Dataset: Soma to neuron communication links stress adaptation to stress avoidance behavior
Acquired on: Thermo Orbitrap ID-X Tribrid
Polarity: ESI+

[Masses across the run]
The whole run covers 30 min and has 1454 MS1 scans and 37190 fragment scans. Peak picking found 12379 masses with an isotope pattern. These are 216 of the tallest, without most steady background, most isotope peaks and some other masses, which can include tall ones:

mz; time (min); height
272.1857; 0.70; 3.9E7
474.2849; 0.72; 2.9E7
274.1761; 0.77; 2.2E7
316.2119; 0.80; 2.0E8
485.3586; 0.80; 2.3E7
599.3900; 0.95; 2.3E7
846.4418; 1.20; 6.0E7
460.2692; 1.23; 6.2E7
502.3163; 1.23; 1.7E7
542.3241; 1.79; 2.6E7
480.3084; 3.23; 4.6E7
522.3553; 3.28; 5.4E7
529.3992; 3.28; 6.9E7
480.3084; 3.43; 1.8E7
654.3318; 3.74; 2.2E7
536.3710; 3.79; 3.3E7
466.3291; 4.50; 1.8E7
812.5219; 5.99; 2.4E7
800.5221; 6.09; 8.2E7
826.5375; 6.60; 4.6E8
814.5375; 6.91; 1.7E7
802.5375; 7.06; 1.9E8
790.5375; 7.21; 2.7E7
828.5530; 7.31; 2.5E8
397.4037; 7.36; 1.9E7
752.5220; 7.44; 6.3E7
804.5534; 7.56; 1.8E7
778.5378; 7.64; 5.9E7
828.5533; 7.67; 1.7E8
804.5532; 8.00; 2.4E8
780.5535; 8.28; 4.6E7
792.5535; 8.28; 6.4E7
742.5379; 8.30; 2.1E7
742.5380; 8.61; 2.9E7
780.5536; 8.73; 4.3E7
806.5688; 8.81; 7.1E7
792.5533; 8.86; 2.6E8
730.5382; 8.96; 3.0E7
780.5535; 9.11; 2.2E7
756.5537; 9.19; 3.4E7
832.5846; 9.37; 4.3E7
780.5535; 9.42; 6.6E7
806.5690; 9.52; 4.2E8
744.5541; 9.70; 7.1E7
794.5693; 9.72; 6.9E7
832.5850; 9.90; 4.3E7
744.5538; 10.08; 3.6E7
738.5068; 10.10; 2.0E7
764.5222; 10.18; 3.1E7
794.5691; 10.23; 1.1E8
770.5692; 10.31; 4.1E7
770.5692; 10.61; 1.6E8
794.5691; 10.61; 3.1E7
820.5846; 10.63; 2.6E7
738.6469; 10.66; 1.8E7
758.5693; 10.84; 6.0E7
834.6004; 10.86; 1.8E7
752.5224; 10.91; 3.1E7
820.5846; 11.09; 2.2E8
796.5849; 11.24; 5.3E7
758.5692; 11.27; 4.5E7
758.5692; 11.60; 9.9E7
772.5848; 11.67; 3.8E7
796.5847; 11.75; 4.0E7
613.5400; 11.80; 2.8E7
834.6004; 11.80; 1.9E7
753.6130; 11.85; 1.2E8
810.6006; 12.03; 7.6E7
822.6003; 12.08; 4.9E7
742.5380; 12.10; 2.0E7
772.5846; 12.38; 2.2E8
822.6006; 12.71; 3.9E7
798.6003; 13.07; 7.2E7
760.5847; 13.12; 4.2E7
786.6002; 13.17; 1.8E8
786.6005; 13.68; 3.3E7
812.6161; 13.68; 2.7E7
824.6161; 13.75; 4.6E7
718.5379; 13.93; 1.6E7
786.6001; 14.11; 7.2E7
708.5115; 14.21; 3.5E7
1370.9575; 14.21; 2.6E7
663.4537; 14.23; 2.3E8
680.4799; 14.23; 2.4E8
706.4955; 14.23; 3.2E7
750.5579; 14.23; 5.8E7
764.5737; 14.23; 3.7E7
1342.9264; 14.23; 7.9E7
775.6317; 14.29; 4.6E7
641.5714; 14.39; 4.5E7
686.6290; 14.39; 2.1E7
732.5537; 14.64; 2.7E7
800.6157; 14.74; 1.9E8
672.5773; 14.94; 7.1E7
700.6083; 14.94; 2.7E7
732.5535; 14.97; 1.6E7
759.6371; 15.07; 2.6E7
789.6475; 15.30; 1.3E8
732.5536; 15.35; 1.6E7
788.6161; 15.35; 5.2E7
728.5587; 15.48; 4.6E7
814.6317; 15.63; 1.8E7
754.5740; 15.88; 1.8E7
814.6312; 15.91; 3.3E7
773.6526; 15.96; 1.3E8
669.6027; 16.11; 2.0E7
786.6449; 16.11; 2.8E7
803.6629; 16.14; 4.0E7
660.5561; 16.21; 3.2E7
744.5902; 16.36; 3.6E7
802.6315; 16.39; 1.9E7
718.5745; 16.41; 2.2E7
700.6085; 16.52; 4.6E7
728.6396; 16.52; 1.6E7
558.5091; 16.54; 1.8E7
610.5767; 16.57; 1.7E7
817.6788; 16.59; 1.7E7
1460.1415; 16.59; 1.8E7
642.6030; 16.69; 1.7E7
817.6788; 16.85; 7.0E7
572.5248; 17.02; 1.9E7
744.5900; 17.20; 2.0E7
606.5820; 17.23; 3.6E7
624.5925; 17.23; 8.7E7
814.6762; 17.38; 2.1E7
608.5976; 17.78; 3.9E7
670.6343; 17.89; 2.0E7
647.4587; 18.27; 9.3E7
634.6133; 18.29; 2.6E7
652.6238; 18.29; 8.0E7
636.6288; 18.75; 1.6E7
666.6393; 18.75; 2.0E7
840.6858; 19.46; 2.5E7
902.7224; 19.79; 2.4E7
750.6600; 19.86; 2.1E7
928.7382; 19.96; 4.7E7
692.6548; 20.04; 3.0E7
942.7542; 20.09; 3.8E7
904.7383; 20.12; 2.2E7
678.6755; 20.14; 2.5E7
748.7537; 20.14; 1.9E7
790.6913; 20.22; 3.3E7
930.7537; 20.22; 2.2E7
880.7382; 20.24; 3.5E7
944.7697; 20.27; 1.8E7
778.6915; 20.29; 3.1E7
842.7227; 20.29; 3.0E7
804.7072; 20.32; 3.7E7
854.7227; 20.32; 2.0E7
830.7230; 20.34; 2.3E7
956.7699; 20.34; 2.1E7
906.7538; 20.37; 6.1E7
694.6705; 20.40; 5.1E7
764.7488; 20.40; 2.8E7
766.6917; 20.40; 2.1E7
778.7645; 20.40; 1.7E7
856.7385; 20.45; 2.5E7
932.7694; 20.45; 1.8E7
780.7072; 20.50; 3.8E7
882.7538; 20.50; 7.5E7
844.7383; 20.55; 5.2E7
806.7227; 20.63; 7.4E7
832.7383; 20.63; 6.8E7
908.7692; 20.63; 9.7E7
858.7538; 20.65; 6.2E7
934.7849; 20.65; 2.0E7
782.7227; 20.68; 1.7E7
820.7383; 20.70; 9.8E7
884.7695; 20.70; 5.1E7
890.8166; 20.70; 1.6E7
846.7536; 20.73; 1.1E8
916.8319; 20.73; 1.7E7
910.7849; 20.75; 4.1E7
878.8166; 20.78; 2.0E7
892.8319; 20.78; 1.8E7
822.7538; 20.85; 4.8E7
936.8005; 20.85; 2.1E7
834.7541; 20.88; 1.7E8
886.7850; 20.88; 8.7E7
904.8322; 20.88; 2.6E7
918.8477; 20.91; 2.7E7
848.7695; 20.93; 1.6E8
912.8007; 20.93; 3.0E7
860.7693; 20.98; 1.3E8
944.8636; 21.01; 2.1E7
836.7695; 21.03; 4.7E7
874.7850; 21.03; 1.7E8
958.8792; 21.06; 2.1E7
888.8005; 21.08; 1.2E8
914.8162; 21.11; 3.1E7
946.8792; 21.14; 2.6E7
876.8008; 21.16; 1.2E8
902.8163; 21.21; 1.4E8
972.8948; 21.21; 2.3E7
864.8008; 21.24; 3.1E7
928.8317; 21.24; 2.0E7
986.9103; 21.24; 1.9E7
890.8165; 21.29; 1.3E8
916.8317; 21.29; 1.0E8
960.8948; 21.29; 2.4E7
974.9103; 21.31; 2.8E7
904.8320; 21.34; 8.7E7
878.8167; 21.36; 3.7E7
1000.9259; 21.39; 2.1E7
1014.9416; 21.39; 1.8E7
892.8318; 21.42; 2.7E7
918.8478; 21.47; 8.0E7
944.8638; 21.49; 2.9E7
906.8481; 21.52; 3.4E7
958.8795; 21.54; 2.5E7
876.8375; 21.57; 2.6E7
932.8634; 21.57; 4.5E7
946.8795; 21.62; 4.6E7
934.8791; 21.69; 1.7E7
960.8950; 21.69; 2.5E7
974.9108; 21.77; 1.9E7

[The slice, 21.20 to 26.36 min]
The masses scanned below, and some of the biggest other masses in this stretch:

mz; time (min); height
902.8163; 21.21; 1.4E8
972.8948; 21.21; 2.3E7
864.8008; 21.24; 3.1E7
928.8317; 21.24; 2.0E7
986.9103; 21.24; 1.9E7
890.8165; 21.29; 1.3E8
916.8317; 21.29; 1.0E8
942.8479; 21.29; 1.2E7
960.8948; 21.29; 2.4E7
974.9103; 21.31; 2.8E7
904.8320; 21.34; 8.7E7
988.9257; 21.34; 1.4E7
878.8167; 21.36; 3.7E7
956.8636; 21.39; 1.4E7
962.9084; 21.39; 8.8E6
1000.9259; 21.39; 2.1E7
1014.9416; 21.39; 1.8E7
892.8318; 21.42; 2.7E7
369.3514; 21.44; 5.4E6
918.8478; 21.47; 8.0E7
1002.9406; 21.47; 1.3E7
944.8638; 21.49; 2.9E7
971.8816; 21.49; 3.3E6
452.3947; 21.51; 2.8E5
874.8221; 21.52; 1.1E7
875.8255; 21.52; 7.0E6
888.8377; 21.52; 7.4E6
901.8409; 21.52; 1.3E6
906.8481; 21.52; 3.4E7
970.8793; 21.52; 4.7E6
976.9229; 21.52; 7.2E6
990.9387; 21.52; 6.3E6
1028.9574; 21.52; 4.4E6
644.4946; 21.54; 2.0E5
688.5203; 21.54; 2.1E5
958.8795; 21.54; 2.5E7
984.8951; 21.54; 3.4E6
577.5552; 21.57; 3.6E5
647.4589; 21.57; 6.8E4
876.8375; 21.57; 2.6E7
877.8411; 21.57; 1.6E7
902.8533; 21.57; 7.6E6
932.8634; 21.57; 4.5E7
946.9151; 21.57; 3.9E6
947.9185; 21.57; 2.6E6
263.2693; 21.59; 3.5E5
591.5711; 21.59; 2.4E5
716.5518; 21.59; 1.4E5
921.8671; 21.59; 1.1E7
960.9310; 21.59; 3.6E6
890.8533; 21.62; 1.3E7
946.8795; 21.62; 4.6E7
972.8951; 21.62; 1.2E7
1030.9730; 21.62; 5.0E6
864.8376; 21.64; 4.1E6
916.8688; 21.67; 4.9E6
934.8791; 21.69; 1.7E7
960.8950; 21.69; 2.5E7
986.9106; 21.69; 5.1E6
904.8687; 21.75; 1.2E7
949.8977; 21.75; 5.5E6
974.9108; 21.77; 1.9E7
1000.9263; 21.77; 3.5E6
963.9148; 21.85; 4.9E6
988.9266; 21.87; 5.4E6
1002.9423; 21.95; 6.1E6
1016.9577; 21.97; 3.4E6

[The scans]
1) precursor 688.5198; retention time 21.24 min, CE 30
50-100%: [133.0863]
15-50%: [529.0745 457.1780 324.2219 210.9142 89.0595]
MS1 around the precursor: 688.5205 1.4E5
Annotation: Tentative composition C34H74NO12+. (p = 0.55).
Fragment ions:
89.0595 C4H9O2+
133.0863 C6H13O3+
Possible structures for C34H70O12 [M+NH4]+ (probability):
CCCCCCCCCCCCOCCOCCOCCOCCOCCOCCOCCOCCOCCOCCOCCO 16%
none of these 84%

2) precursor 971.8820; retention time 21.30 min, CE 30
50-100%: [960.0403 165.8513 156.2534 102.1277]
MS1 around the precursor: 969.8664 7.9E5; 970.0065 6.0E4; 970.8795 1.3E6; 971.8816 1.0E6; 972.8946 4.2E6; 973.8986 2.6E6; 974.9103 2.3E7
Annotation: Ion formula C62H116NO6+; adduct and structure open. What was isolated is the M+1 isotope of that ion.

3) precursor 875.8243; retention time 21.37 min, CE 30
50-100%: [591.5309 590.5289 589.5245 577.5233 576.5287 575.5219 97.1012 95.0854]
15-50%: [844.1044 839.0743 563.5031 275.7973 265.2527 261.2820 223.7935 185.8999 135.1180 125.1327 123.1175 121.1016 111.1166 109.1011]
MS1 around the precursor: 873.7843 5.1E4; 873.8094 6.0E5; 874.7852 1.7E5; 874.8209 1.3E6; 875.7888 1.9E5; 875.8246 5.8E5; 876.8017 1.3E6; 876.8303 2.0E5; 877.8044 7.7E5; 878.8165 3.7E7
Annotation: Tentative composition C56H108NO5+. What was isolated is the M+1 isotope of that ion.

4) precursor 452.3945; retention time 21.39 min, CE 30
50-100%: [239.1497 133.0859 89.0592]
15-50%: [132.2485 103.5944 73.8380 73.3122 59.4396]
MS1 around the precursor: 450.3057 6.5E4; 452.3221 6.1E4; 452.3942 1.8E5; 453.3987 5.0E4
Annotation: [M+NH4]+ of C24H50O6; probably CCCCCCCCCCCCCCOCCOCCOCCOCCOCCO or a near isomer.

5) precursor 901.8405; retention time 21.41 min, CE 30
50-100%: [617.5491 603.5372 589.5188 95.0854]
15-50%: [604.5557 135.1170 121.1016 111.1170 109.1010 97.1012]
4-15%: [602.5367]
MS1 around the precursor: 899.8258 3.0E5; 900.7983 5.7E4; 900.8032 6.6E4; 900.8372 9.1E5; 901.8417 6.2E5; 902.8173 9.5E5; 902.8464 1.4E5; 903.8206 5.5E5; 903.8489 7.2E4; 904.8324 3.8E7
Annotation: Tentative composition C58H110NO5+. (p = 0.78) Likely class: Glycerolipids. What was isolated is the M+1 isotope of that ion.

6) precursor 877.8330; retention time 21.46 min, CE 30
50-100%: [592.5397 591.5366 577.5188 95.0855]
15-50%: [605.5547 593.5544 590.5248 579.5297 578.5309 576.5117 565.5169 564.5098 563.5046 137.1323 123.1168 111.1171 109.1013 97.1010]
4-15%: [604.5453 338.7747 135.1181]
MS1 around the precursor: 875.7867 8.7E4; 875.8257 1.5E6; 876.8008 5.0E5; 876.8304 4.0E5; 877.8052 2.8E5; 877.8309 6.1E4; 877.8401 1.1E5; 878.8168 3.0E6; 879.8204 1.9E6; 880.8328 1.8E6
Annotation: Ion formula C55H109N2O5+; adduct and structure open. Another ion of the same compound would help confirm this. (p = 0.95).
Fragment ions:
95.0855 C7H11+
97.1010 C7H13+
109.1013 C8H13+
111.1171 C8H15+
123.1168 C9H15+
137.1323 C10H17+
565.5169 C36H69O4+
576.5117 C37H68O4+•
577.5188 C37H69O4+
590.5248 C38H70O4+•

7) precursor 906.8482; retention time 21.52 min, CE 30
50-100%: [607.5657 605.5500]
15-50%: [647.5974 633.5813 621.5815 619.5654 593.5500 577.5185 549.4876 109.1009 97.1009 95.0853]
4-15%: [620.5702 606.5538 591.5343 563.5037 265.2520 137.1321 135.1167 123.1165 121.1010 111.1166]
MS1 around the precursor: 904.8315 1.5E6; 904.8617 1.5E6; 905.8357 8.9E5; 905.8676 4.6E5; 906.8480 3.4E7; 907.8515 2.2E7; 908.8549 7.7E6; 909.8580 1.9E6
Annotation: triacylglycerol; TG 54:1; C57H108O6; [M+NH4]+. Sum composition; the individual chains are not resolved.
Fragment ions:
95.0853 C7H11+
97.1009 C7H13+
109.1009 C8H13+
111.1166 C8H15+
121.1010 C9H13+
123.1165 C9H15+
135.1167 C10H15+
137.1321 C10H17+
265.2520 C18H33O+
549.4876 C35H65O4+
563.5037 C36H67O4+
577.5185 C37H69O4+
591.5343 C38H71O4+
593.5500 C38H73O4+
605.5500 C39H73O4+
607.5657 C39H75O4+
619.5654 C40H75O4+
621.5815 C40H77O4+
633.5813 C41H77O4+
647.5974 C42H79O4+

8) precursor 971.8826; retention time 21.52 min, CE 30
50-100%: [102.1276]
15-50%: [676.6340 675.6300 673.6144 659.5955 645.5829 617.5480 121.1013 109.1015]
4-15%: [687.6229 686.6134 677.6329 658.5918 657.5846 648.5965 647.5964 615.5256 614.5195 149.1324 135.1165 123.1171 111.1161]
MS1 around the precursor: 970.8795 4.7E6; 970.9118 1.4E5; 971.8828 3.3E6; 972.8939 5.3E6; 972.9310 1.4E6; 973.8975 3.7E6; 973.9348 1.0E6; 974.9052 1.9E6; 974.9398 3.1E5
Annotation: Ion formula C62H116NO6+; adduct and structure open. (p = 0.97) Likely class: Glycerolipids. What was isolated is the M+1 isotope of that ion.

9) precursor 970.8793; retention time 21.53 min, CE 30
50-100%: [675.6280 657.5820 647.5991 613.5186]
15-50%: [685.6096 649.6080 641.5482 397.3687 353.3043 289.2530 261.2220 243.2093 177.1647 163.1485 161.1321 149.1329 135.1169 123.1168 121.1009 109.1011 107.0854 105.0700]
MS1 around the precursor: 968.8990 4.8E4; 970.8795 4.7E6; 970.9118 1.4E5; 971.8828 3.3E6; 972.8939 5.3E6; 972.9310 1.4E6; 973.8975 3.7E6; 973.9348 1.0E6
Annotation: Ion formula C62H116NO6+; adduct and structure open. (p = 0.99). Likely class: Glycerolipids.
Fragment ions:
105.0700 C8H9+
107.0854 C8H11+
109.1011 C8H13+
121.1009 C9H13+
123.1168 C9H15+
135.1169 C10H15+
149.1329 C11H17+
161.1321 C12H17+
163.1485 C12H19+
243.2093 C18H27+
289.2530 C20H33O+
353.3043 C22H41O3+
397.3687 C28H47N+•
613.5186 C40H69O4+
641.5482 C42H73O4+
657.5820 C43H77O4+
675.6280 C44H83O4+

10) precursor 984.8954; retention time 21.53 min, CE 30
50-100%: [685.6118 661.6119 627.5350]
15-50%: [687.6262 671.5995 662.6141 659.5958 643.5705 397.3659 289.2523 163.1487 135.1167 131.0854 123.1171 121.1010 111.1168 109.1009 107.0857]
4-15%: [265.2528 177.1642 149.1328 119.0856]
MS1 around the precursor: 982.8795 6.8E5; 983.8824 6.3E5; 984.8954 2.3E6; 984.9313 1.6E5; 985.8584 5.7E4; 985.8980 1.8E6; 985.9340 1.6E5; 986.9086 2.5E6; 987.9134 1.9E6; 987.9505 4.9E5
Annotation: Tentative composition C63H118NO6+.
Fragment ions:
107.0857 C8H11+
109.1009 C8H13+
111.1168 C8H15+
119.0856 C9H11+
121.1010 C9H13+
123.1171 C9H15+
131.0854 C10H11+
135.1167 C10H15+
149.1328 C11H17+
163.1487 C12H19+
177.1642 C13H21+
265.2528 C18H33O+
289.2523 C20H33O+
397.3659 C25H49O3+
627.5350 C41H71O4+
659.5958 C43H79O4+
661.6119 C43H81O4+
685.6118 C45H81O4+
687.6262 C45H83O4+

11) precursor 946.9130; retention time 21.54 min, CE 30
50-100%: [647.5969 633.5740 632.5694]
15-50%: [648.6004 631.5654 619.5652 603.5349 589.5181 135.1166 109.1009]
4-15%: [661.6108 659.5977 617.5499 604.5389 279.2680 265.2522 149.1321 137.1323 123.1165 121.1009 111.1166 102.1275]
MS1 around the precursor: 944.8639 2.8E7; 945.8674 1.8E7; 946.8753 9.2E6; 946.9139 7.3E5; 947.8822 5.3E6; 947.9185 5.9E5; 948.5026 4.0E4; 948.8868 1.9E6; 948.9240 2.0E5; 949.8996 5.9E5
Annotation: Low-mass fragments fit 149.1321 C11H17+, 137.1323 C10H17+, 135.1166 C10H15+, 123.1165 C9H15+, 121.1009 C9H13+, 111.1166 C8H15+, 109.1009 C8H13+, 102.1275 C6H16N+. The spectrum may be mixed.

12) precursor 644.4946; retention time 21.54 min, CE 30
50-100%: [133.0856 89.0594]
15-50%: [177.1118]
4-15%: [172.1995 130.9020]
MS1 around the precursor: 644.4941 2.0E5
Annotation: Tentatively CCCCCCCCCCCCOCCOCCOCCOCCOCCOCCOCCOCCOCCOCCO or a related isomer (C32H66O11, [M+NH4]+). (p = 0.52). Likely class: Organooxygen compounds.
Fragment ions:
89.0594 C4H9O2+
133.0856 C6H13O3+
177.1118 C8H17O4+

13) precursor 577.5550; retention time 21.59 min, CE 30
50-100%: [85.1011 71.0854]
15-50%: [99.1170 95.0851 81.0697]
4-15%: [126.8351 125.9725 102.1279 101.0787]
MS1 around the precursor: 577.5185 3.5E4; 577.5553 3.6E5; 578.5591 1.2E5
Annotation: Tentative composition C38H73O3+. (p = 0.64).
Fragment ions:
71.0854 C5H11+
81.0697 C6H9+
85.1011 C6H13+
95.0851 C7H11+
99.1170 C7H15+

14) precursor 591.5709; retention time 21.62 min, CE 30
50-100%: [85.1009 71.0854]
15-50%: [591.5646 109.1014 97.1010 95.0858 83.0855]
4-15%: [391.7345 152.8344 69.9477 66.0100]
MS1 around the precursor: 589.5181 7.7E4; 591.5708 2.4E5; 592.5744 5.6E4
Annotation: Formula only (level 4): ion C39H75O3+; adduct uncertain.
Fragment ions:
66.0100 C4H2O+•
71.0854 C5H11+
83.0855 C6H11+
85.1009 C6H13+
95.0858 C7H11+
97.1010 C7H13+
109.1014 C8H13+
591.5646 C39H75O3+ precursor

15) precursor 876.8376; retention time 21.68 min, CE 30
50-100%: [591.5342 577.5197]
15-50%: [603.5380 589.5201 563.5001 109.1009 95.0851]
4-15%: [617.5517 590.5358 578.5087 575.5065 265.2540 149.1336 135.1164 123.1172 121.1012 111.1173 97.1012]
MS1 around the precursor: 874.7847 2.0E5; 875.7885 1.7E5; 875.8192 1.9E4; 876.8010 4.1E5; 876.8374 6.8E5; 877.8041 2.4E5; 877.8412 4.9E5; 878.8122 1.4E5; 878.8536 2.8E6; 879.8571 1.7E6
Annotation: C56H110NO5+; most likely C56H106O5 as [M+NH4]+. No structure assigned. (p = 0.91). Likely class: Glycerolipids.
Fragment ions:
95.0851 C7H11+
97.1012 C7H13+
109.1009 C8H13+
111.1173 C8H15+
121.1012 C9H13+
123.1172 C9H15+
135.1164 C10H15+
577.5197 C37H69O4+
591.5342 C38H71O4+

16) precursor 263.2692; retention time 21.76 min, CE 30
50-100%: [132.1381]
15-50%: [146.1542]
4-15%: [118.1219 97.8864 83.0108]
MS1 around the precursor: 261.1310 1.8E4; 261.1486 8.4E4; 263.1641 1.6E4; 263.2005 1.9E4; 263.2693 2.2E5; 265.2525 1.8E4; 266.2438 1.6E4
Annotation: Tentative composition C14H35N2O2+. A better scan would help confirm this. (p = 0.73).
Fragment ions:
118.1219 C6H16NO+
132.1381 C7H18NO+
146.1542 C8H20NO+

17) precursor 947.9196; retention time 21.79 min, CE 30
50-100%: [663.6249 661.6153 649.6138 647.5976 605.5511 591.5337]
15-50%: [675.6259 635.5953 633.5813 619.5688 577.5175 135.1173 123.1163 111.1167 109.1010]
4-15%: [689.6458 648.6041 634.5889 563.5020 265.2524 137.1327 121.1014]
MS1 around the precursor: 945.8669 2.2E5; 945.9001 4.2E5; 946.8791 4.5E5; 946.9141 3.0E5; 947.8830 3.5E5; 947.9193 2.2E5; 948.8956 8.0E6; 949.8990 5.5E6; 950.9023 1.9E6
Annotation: Low-mass fragments fit 137.1327 C10H17+, 123.1163 C9H15+, 121.1014 C9H13+, 111.1167 C8H15+, 109.1010 C8H13+. The spectrum may be mixed.

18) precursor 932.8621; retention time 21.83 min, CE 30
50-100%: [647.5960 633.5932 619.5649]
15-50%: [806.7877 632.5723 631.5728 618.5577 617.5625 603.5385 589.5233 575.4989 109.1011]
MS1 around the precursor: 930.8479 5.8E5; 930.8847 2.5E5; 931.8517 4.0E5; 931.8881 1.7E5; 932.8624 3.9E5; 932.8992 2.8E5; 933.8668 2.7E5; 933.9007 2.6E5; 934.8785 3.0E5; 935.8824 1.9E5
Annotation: Ion formula C59H114NO6+; adduct and structure open. (p = 0.99). Likely class: Glycerolipids.
Fragment ions:
109.1011 C8H13+
618.5577 C40H74O4+•
619.5649 C40H75O4+
632.5723 C41H76O4+•
647.5960 C42H79O4+
806.7877 C56H102O2+•

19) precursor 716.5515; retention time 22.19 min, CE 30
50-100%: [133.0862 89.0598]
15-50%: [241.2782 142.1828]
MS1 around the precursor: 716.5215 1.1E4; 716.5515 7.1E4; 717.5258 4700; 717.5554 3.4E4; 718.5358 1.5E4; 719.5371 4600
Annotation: Tentative composition C36H78NO12+. (p = 0.66).
Fragment ions:
89.0598 C4H9O2+
133.0862 C6H13O3+

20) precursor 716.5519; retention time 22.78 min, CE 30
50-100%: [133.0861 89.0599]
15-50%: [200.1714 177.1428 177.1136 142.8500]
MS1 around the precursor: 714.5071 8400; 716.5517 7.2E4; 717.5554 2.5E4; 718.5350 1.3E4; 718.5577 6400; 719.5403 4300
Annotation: Ion formula C36H78NO12+; adduct and structure open. (p = 0.92). Likely class: Organooxygen compounds.
Fragment ions:
89.0599 C4H9O2+
133.0861 C6H13O3+
177.1136 C11H15NO+•

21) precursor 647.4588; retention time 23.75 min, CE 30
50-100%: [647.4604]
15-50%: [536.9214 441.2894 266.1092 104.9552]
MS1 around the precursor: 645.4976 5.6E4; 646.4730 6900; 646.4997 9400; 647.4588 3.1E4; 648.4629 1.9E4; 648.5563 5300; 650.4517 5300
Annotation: [M+H]+ of C42H63O3P; best candidate, uncertain: Irgafos 168, CC(C)(C)c1ccc(OP(Oc2ccc(C(C)(C)C)cc2C(C)(C)C)Oc2ccc(C(C)(C)C)cc2C(C)(C)C)c(C(C)(C)C)c1.

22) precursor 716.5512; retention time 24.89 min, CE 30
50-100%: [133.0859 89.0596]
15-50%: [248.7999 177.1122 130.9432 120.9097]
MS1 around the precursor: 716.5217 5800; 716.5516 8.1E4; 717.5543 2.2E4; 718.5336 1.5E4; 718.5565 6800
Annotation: Tentatively CCCCCCCCCCCCCCOCCOCCOCCOCCOCCOCCOCCOCCOCCOCCOCCO or a related isomer (C36H74O12, [M+NH4]+). (p = 0.51). Likely class: Organooxygen compounds.
Fragment ions:
89.0596 C4H9O2+
133.0859 C6H13O3+
177.1122 C8H17O4+

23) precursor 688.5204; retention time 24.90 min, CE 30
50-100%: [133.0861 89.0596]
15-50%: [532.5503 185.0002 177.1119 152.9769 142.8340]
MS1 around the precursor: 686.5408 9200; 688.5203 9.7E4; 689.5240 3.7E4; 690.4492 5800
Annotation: Tentatively CCCCCCCCCCCCOCCOCCOCCOCCOCCOCCOCCOCCOCCOCCOCCO or a related isomer (C34H70O12, [M+NH4]+). (p = 0.66). Likely class: Organooxygen compounds.
Fragment ions:
89.0596 C4H9O2+
133.0861 C6H13O3+
177.1119 C8H17O4+

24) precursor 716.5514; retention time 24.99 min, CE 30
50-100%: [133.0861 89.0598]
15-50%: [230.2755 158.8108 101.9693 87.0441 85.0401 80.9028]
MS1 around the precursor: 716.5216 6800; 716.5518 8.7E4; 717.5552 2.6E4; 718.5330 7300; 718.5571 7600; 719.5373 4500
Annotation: Tentative composition C36H78NO12+. (p = 0.57).
Fragment ions:
87.0441 C4H7O2+
89.0598 C4H9O2+
133.0861 C6H13O3+

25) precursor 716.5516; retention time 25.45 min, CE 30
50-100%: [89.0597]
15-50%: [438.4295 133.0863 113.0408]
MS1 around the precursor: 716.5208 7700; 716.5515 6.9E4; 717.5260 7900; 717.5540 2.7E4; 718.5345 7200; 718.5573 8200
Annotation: C36H78NO12+; most likely C36H74O12 as [M+NH4]+. No structure assigned. (p = 0.72).
Fragment ions:
89.0597 C4H9O2+
133.0863 C6H13O3+

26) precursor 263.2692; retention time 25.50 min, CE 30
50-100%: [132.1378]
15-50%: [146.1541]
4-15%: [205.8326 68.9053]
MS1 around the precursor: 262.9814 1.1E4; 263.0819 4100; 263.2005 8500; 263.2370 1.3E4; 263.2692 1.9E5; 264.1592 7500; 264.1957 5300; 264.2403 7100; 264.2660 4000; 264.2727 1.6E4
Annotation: Tentative composition C14H35N2O2+. A better scan would help confirm this. (p = 0.73).
Fragment ions:
132.1378 C7H18NO+
146.1541 C8H20NO+

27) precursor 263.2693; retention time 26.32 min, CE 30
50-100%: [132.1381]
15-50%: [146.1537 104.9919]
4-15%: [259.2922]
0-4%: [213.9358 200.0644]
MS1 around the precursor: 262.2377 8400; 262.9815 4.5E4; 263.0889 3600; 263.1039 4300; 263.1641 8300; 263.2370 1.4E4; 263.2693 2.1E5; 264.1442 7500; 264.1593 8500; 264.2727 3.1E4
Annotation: Tentative composition C14H35N2O2+. (p = 0.74).
Fragment ions:
132.1381 C7H18NO+
146.1537 C8H20NO+

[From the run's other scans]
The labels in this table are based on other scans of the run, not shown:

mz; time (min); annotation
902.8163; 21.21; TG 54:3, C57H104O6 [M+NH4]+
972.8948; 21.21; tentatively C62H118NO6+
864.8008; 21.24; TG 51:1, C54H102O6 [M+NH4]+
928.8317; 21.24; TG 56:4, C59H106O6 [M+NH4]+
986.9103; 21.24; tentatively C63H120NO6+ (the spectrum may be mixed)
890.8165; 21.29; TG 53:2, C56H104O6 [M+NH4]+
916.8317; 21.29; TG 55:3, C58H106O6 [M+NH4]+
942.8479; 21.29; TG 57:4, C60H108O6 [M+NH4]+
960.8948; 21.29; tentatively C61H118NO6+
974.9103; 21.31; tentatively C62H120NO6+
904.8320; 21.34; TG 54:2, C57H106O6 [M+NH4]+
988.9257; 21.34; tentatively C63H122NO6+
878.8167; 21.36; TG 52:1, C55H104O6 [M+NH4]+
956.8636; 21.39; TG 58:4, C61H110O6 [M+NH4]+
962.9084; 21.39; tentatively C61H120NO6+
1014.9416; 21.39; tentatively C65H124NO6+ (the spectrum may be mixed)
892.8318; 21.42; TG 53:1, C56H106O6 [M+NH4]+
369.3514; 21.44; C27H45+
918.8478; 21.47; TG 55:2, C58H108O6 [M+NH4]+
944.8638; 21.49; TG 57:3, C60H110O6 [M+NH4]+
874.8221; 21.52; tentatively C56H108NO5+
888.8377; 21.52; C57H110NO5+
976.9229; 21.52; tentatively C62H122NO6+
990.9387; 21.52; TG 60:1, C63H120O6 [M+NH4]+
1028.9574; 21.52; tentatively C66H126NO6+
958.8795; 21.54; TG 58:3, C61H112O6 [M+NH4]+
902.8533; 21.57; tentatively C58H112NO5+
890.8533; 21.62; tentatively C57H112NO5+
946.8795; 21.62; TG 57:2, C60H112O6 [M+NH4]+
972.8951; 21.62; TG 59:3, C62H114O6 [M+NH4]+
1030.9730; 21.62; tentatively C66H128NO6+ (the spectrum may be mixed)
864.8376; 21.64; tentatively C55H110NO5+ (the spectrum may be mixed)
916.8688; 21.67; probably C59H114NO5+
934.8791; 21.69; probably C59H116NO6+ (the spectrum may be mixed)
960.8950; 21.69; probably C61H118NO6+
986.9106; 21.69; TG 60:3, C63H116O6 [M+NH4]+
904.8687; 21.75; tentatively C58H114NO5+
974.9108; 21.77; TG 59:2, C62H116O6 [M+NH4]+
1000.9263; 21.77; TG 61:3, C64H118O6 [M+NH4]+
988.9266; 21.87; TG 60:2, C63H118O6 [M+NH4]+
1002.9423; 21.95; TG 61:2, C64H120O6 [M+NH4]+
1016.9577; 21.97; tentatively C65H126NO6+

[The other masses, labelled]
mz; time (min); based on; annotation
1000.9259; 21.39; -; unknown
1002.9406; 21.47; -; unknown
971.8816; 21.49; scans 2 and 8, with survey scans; probably an isotope peak of 970.8793
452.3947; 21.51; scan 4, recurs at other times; likely CCCCCCCCCCCCCCOCCOCCOCCOCCOCCO or an isomer, C24H50O6 [M+NH4]+, usually a lab contaminant (perhaps background, or a peak's tail)
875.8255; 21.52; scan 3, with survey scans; probably an isotope peak of 874.8221
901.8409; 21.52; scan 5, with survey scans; probably an isotope peak of 900.8377
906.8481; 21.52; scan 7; TG 54:1, C57H108O6 [M+NH4]+
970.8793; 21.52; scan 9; C62H116NO6+
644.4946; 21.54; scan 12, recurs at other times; tentatively CCCCCCCCCCCCOCCOCCOCCOCCOCCOCCOCCOCCOCCOCCO or an isomer, C32H66O11 [M+NH4]+, usually a lab contaminant (perhaps background, or a peak's tail)
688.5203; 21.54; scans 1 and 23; tentatively CCCCCCCCCCCCOCCOCCOCCOCCOCCOCCOCCOCCOCCOCCOCCO or an isomer, C34H70O12 [M+NH4]+, usually a lab contaminant
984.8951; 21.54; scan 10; tentatively C63H118NO6+
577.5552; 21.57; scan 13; tentatively C38H73O3+
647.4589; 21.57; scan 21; tentatively Irgafos 168, C42H63O3P [M+H]+, usually a lab contaminant
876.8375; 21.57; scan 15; probably C56H106O5 [M+NH4]+
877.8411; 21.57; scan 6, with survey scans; probably an isotope peak of 876.8375, and not the ion that its scan alone suggests
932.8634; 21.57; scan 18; C59H114NO6+
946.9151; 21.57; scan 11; unknown
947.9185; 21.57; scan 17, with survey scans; probably an isotope peak of 946.9151
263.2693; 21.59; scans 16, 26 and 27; tentatively C14H35N2O2+
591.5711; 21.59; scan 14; C39H75O3+
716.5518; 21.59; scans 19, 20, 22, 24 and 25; tentatively CCCCCCCCCCCCCCOCCOCCOCCOCCOCCOCCOCCOCCOCCOCCOCCO or an isomer, C36H74O12 [M+NH4]+, usually a lab contaminant
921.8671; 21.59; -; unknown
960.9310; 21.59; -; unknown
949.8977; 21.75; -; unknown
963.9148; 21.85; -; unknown